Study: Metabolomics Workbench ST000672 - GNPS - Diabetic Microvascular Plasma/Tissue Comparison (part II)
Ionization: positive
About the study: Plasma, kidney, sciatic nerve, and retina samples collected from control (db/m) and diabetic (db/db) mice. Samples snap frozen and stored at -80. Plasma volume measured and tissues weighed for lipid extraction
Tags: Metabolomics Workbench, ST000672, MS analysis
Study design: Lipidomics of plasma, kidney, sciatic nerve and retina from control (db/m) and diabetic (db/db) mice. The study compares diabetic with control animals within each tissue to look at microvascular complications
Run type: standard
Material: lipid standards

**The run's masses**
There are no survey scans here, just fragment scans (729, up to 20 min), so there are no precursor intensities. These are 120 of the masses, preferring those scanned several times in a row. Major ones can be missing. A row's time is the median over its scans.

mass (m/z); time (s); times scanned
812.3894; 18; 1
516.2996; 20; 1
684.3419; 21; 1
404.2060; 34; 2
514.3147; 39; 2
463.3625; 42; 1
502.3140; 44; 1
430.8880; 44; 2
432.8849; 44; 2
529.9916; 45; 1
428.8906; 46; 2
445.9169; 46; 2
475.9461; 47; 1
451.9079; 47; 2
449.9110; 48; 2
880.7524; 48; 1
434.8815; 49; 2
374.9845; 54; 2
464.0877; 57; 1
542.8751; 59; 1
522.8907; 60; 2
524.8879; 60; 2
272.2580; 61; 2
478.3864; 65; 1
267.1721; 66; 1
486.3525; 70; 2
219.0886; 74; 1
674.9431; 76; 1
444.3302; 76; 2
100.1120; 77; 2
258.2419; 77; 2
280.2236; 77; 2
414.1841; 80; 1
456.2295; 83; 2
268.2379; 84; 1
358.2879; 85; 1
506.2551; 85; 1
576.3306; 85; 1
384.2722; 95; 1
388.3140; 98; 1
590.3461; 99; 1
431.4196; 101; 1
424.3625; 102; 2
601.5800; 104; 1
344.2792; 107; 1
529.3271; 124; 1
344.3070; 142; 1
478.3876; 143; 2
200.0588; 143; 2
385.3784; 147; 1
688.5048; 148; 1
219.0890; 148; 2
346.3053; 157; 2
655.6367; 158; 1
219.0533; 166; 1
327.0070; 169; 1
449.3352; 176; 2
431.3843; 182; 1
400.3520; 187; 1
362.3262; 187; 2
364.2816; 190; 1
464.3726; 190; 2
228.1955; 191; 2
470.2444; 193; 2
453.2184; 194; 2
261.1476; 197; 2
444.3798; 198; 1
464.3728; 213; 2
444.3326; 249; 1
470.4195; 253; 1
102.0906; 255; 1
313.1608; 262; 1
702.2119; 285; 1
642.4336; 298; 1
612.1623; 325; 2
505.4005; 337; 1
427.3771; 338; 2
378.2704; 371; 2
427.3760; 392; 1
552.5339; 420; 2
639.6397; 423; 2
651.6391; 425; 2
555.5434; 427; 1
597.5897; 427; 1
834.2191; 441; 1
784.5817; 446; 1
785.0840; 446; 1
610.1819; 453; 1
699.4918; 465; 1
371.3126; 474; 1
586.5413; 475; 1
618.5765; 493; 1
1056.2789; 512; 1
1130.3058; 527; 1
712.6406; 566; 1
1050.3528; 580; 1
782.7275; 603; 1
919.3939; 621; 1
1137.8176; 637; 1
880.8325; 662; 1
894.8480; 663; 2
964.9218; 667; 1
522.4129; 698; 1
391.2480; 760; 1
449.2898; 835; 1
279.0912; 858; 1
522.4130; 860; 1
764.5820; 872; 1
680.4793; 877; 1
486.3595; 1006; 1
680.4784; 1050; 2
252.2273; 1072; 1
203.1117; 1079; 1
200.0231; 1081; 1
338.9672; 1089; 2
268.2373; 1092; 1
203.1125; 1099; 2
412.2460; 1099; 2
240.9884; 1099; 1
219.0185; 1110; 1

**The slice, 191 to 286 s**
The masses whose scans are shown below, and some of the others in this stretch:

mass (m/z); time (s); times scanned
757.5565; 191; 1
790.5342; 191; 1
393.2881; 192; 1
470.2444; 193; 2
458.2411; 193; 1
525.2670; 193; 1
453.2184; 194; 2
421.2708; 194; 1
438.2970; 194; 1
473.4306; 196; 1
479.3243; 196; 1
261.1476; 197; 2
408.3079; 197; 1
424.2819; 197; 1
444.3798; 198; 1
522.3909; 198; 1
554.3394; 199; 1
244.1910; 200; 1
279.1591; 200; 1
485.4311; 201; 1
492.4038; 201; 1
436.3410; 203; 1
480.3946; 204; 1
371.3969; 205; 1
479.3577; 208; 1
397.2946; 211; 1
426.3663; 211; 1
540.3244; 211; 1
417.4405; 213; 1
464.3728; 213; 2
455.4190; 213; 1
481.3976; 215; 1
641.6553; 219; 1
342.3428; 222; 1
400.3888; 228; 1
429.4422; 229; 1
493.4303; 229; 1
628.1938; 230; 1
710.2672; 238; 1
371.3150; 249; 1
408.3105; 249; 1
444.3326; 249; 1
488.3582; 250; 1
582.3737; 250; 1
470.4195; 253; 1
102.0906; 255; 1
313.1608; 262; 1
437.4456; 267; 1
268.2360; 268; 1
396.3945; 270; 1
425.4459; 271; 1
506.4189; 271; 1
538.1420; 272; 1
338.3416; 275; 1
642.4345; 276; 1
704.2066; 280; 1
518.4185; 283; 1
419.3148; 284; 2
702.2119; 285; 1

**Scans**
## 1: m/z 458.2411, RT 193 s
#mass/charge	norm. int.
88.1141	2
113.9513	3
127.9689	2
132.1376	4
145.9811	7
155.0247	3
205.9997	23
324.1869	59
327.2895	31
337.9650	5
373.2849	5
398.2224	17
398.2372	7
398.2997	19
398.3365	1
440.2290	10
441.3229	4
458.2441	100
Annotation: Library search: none. No formula scored well. Precursor loses H2O to 440.2290, C2H4O2 to 398.2224. Low-mass fragments fit 132.1376 C7H18NO+.

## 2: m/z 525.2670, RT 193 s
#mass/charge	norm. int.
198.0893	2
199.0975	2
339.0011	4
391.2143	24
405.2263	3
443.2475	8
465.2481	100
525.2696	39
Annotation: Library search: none. Tentative formulas, best first: C27H41O10+, score 0.14. Precursor loses C2H4O2 to 465.2481.

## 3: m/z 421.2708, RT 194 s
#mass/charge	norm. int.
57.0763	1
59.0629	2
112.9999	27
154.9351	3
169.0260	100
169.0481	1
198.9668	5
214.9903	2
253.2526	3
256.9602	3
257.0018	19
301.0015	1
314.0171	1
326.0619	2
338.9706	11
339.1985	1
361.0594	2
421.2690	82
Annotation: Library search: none. Tentative formulas, best first: C21H42O6P+, score 0.29.

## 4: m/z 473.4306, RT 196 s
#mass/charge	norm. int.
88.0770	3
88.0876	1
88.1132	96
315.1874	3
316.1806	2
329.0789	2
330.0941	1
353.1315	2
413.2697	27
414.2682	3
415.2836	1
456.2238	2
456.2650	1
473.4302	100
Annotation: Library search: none. Tentative formulas, best first: C27H57N2O4+, score 0.19. Low-mass fragments fit 88.1132 C5H14N+.

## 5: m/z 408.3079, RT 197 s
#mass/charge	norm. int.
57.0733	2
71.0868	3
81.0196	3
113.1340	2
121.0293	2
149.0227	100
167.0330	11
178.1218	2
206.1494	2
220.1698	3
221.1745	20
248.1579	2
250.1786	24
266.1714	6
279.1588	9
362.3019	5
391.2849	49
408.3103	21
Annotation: Composition C24H42NO4+; not identified further. Class: Benzene and substituted derivatives.
Annotated peaks:
149.0227 = C8H5O3+
167.0330 = C8H7O4+
221.1745 = C11H25O4+
250.1786 = C15H24NO2+
279.1588 = C16H23O4+
391.2849 = C24H39O4+
408.3103 = C24H42NO4+ precursor

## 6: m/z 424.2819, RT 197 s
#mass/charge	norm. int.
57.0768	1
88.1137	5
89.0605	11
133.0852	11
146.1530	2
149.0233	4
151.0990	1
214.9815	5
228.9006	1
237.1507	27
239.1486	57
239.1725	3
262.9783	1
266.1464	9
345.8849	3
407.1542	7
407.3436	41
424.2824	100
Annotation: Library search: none. No formula scored well. Low-mass fragments fit 89.0605 C4H9O2+, 88.1137 C5H14N+.

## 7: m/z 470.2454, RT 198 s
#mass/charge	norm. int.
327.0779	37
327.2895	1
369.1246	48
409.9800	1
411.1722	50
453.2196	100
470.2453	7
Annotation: Ion C27H37NO4P+, likely [M+NH4]+ of C27H33O4P; structure open.
Annotated peaks:
327.0779 = C18H16O4P+
369.1246 = C21H22O4P+
411.1722 = C24H28O4P+
453.2196 = C27H34O4P+
470.2453 = C27H37NO4P+ precursor

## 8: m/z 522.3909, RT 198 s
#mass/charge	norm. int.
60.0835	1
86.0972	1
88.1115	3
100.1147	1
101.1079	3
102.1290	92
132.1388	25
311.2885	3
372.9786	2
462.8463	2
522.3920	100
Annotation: Tentative composition C27H57NO6P+.
Annotated peaks:
102.1290 = C6H16N+
132.1388 = C7H18NO+
522.3920 = C27H57NO6P+ precursor

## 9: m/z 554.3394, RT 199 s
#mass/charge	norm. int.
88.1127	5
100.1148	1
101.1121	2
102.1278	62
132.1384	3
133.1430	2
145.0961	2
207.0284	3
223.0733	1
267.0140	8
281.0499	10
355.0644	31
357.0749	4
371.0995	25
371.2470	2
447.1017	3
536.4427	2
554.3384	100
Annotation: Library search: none. No formula scored well. Low-mass fragments fit 102.1278 C6H16N+, 88.1127 C5H14N+.

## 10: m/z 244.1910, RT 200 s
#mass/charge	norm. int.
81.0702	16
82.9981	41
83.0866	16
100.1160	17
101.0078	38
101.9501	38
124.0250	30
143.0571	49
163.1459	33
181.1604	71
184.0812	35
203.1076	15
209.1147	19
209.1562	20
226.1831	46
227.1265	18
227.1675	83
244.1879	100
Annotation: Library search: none. No formula scored well. Precursor loses H2O + NH3 to 209.1562. Low-mass fragments fit 83.0866 C6H11+, 81.0702 C6H9+.

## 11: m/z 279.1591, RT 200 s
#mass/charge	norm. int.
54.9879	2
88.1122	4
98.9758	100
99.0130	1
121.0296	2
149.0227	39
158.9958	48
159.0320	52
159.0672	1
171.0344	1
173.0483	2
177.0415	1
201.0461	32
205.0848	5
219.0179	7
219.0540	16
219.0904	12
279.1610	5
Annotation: Tentative composition C16H23O4+. Possibly formed in the source. Much of the strong signal is not assigned to this ion.

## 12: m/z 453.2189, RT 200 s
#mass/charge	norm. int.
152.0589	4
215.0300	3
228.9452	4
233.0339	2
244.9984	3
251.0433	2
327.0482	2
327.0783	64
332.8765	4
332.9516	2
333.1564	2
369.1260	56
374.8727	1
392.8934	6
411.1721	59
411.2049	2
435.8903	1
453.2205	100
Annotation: Appears at about the same time as scan 7, and the two masses fit one molecule, C27H33O4P, as [M+NH4]+ there and [M+H]+ here. The ion is then C27H34O4P+.
Annotated peaks:
327.0783 = C18H16O4P+
369.1260 = C21H22O4P+
411.1721 = C24H28O4P+
453.2205 = C27H34O4P+ precursor

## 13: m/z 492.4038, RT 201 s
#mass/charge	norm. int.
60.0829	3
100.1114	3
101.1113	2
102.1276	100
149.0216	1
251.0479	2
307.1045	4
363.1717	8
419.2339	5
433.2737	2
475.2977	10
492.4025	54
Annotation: Tentative composition C30H54NO4+. This scan alone may not settle the call.

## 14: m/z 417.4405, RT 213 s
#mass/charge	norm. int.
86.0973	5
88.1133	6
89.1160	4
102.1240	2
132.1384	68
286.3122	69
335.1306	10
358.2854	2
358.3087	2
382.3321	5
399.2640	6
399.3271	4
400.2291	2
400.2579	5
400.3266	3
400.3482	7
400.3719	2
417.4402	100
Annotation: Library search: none. No formula scored well. Low-mass fragments fit 132.1384 C7H18NO+, 88.1133 C5H14N+, 86.0973 C5H12N+.

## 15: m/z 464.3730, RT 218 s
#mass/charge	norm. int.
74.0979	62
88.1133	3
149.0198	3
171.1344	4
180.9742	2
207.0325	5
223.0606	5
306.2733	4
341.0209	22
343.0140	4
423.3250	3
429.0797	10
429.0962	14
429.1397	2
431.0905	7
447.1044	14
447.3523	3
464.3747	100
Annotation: Tentative composition C28H50NO4+. This scan alone may not settle the call.

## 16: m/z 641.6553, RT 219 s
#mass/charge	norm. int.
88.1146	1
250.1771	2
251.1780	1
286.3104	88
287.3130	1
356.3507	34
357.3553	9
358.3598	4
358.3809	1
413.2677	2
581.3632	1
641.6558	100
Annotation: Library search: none. Tentative formulas, best first: C40H85N2O3+, score 0.20.

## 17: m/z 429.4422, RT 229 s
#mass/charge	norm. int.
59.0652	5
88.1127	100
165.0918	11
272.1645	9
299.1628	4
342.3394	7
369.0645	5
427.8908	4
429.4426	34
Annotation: Tentative composition C26H57N2O2+. Another ion of the same compound would help confirm this.
Annotated peaks:
88.1127 = C5H14N+
342.3394 = C21H44NO2+
429.4426 = C26H57N2O2+ precursor

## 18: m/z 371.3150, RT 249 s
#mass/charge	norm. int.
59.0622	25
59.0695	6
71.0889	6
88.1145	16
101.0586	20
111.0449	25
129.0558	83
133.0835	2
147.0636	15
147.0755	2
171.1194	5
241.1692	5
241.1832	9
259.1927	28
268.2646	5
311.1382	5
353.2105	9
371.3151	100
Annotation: Tentatively Di(2-ethylhexyl) adipate, CCCCC(CC)COC(=O)CCCCC(=O)OCC(CC)CCCC (C22H42O4, [M+H]+). Class: Fatty Acyls. This scan alone may not settle the call.
Annotated peaks:
101.0586 = C5H9O2+
111.0449 = C6H7O2+
129.0558 = C6H9O3+
259.1927 = C14H27O4+
371.3151 = C22H43O4+ precursor
Ranked candidates for C22H42O4 [M+H]+:
Di(2-ethylhexyl) adipate, CCCCC(CC)COC(=O)CCCCC(=O)OCC(CC)CCCC 0.64
Dioctyl adipate, CCCCCCCCOC(=O)CCCCC(=O)OCCCCCCCC 0.09
none of these 0.27

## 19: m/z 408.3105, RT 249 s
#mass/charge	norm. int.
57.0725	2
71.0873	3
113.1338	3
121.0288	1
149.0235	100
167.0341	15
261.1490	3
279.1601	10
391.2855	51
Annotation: Ion C24H42NO4+, likely [M+NH4]+ of C24H38O4; structure open. Class: Benzene and substituted derivatives.
Annotated peaks:
149.0235 = C8H5O3+
167.0341 = C8H7O4+
279.1601 = C16H23O4+
391.2855 = C24H39O4+
Ranked candidates for C24H38O4 [M+NH4]+:
Bis(2-ethylhexyl) terephthalate, CCCCC(CC)COC(=O)c1ccc(C(=O)OCC(CC)CCCC)cc1 0.43
bis(2-ethylhexyl) benzene-1,3-dicarboxylate, CCCCC(CC)COC(=O)c1cccc(C(=O)OCC(CC)CCCC)c1 0.05
none of these 0.52

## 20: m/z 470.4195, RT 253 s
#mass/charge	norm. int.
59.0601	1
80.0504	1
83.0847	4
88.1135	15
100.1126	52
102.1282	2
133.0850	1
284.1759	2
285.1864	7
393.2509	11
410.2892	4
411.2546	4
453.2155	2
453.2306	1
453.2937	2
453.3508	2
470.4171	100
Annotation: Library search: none. Tentative formulas, best first: C28H56NO4+, score 0.71. If C28H56NO4+: assigned ions: 100.1126 C6H14N+, 88.1135 C5H14N+, 83.0847 C6H11+.

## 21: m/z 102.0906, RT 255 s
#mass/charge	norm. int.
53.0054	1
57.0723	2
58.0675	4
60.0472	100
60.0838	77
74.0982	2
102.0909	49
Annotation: Tentative composition C5H12NO+.

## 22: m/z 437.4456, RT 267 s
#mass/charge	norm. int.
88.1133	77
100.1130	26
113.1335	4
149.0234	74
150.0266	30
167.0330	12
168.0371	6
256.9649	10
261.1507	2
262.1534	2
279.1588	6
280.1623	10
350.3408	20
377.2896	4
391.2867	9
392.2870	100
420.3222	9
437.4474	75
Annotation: Tentative composition C28H57N2O+. This scan alone may not settle the call.

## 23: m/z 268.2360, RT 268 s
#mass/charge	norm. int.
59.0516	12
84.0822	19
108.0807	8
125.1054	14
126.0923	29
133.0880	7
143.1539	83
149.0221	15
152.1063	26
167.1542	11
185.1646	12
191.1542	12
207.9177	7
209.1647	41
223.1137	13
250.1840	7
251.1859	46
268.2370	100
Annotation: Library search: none. No formula scored well. Precursor loses C3H9N to 209.1647. Low-mass fragments fit 143.1539 C8H19N2+.

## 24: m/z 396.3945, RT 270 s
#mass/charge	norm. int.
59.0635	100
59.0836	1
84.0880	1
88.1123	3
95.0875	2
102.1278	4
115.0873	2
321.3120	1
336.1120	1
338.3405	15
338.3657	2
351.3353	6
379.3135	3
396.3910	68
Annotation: Tentative composition C24H50N3O+. Another ion of the same compound would help confirm this.

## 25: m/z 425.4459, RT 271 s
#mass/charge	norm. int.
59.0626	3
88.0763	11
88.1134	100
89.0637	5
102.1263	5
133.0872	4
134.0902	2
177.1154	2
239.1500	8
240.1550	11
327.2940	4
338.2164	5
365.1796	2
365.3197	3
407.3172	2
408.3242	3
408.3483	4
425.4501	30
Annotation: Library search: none. Tentative formulas, best first: C27H57N2O+, score 0.12. Low-mass fragments fit 102.1263 C6H16N+, 88.1134 C5H14N+, 88.0763 C4H10NO+.

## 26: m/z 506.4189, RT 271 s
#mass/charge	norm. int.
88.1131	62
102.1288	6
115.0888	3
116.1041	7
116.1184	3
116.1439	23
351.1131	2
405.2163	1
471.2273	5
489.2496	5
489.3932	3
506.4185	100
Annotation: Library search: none. Tentative formulas, best first: C31H56NO4+, score 0.69. Low-mass fragments fit 116.1439 C7H18N+, 102.1288 C6H16N+, 88.1131 C5H14N+.

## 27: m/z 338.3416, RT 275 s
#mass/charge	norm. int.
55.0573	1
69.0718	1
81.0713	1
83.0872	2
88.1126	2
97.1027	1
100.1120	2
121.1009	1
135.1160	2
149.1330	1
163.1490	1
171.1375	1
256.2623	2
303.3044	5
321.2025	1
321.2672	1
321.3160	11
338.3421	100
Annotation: Tentatively the lipid FA 22:1 amide (C22H43NO, [M+H]+).
Annotated peaks:
81.0713 = C6H9+
83.0872 = C6H11+
88.1126 = C5H14N+
97.1027 = C7H13+
100.1120 = C6H14N+
121.1009 = C9H13+
135.1160 = C10H15+
149.1330 = C11H17+
163.1490 = C12H19+
256.2623 = C16H34NO+
303.3044 = C22H39+
321.3160 = C22H41O+
338.3421 = C22H44NO+ precursor

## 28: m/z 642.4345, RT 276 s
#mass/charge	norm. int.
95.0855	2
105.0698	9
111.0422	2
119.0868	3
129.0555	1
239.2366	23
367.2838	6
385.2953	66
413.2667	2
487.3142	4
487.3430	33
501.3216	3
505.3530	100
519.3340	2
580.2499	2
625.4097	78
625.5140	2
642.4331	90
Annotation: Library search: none. Tentative formulas, best first: C38H60NO7+, score 0.57. If C38H60NO7+: assigned product ions: 625.4097 C38H57O7+, 505.3530 C30H49O6+, 487.3430 C30H47O5+, 385.2953 C22H41O5+, 367.2838 C22H39O4+, 239.2366 C16H31O+, 105.0698 C8H9+. Precursor loses NH3 to 625.4097.

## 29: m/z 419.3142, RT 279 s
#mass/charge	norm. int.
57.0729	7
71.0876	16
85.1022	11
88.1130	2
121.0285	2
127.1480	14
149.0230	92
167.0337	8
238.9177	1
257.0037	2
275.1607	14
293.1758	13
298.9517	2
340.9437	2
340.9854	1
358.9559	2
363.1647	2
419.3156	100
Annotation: Likely Diisononyl phthalate, CC(C)CCCCCCOC(=O)c1ccccc1C(=O)OCCCCCCC(C)C or a close isomer (C26H42O4, [M+H]+). Class: Benzene and substituted derivatives.
Annotated peaks:
85.1022 = C6H13+
127.1480 = C9H19+
149.0230 = C8H5O3+
167.0337 = C8H7O4+
293.1758 = C17H25O4+
419.3156 = C26H43O4+ precursor

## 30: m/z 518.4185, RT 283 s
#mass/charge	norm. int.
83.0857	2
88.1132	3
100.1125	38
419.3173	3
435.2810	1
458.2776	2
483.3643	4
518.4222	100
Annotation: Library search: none. Tentative formulas, best first: C32H56NO4+, score 0.69. If C32H56NO4+: fragments: 419.3173 C26H43O4+, 100.1125 C6H14N+, 88.1132 C5H14N+, 83.0857 C6H11+.

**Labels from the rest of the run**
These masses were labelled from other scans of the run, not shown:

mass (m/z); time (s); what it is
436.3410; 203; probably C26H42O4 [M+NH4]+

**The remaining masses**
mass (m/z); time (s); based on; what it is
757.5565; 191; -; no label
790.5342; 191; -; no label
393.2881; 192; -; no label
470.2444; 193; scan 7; probably C27H33O4P [M+NH4]+
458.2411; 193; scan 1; no label
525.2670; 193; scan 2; no label
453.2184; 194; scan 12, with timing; probably [M+H]+ of the molecule that gives 470.2444 (C27H33O4P)
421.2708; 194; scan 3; no label
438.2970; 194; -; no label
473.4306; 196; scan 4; no label
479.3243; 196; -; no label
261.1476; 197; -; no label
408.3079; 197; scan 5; C24H42NO4+
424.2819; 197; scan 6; no label
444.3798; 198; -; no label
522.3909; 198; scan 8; tentatively C27H57NO6P+
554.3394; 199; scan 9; no label
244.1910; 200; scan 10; no label
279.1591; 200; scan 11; tentatively C16H23O4+ (the spectrum may be mixed)
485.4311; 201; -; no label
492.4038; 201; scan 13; tentatively C30H54NO4+
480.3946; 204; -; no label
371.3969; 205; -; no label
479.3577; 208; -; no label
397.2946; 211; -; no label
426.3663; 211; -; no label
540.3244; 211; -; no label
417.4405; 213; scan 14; no label
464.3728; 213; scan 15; tentatively C28H50NO4+
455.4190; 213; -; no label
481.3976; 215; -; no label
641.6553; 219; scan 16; no label
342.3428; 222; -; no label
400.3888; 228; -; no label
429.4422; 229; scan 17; tentatively C26H57N2O2+
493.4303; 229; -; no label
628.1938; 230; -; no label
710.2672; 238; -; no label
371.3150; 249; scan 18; tentatively Di(2-ethylhexyl) adipate, C22H42O4 [M+H]+, usually a lab contaminant
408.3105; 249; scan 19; probably C24H38O4 [M+NH4]+
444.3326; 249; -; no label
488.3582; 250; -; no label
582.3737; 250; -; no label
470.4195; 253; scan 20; no label
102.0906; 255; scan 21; tentatively C5H12NO+
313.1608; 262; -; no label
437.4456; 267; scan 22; tentatively C28H57N2O+
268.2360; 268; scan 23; no label
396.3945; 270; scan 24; tentatively C24H50N3O+
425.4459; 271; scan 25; no label
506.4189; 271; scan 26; no label
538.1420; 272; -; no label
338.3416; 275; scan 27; tentatively FA 22:1 amide, C22H43NO [M+H]+, usually a lab contaminant
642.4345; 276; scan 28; no label
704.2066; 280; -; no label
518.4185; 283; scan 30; no label
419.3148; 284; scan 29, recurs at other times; likely Diisononyl phthalate or an isomer, C26H42O4 [M+H]+, usually a lab contaminant (perhaps background, or a peak's tail)
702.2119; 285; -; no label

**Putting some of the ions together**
- At 193 s, 2 masses probably come from one molecule, C27H33O4P: 470.2444 [M+NH4]+ and 453.2184 [M+H]+.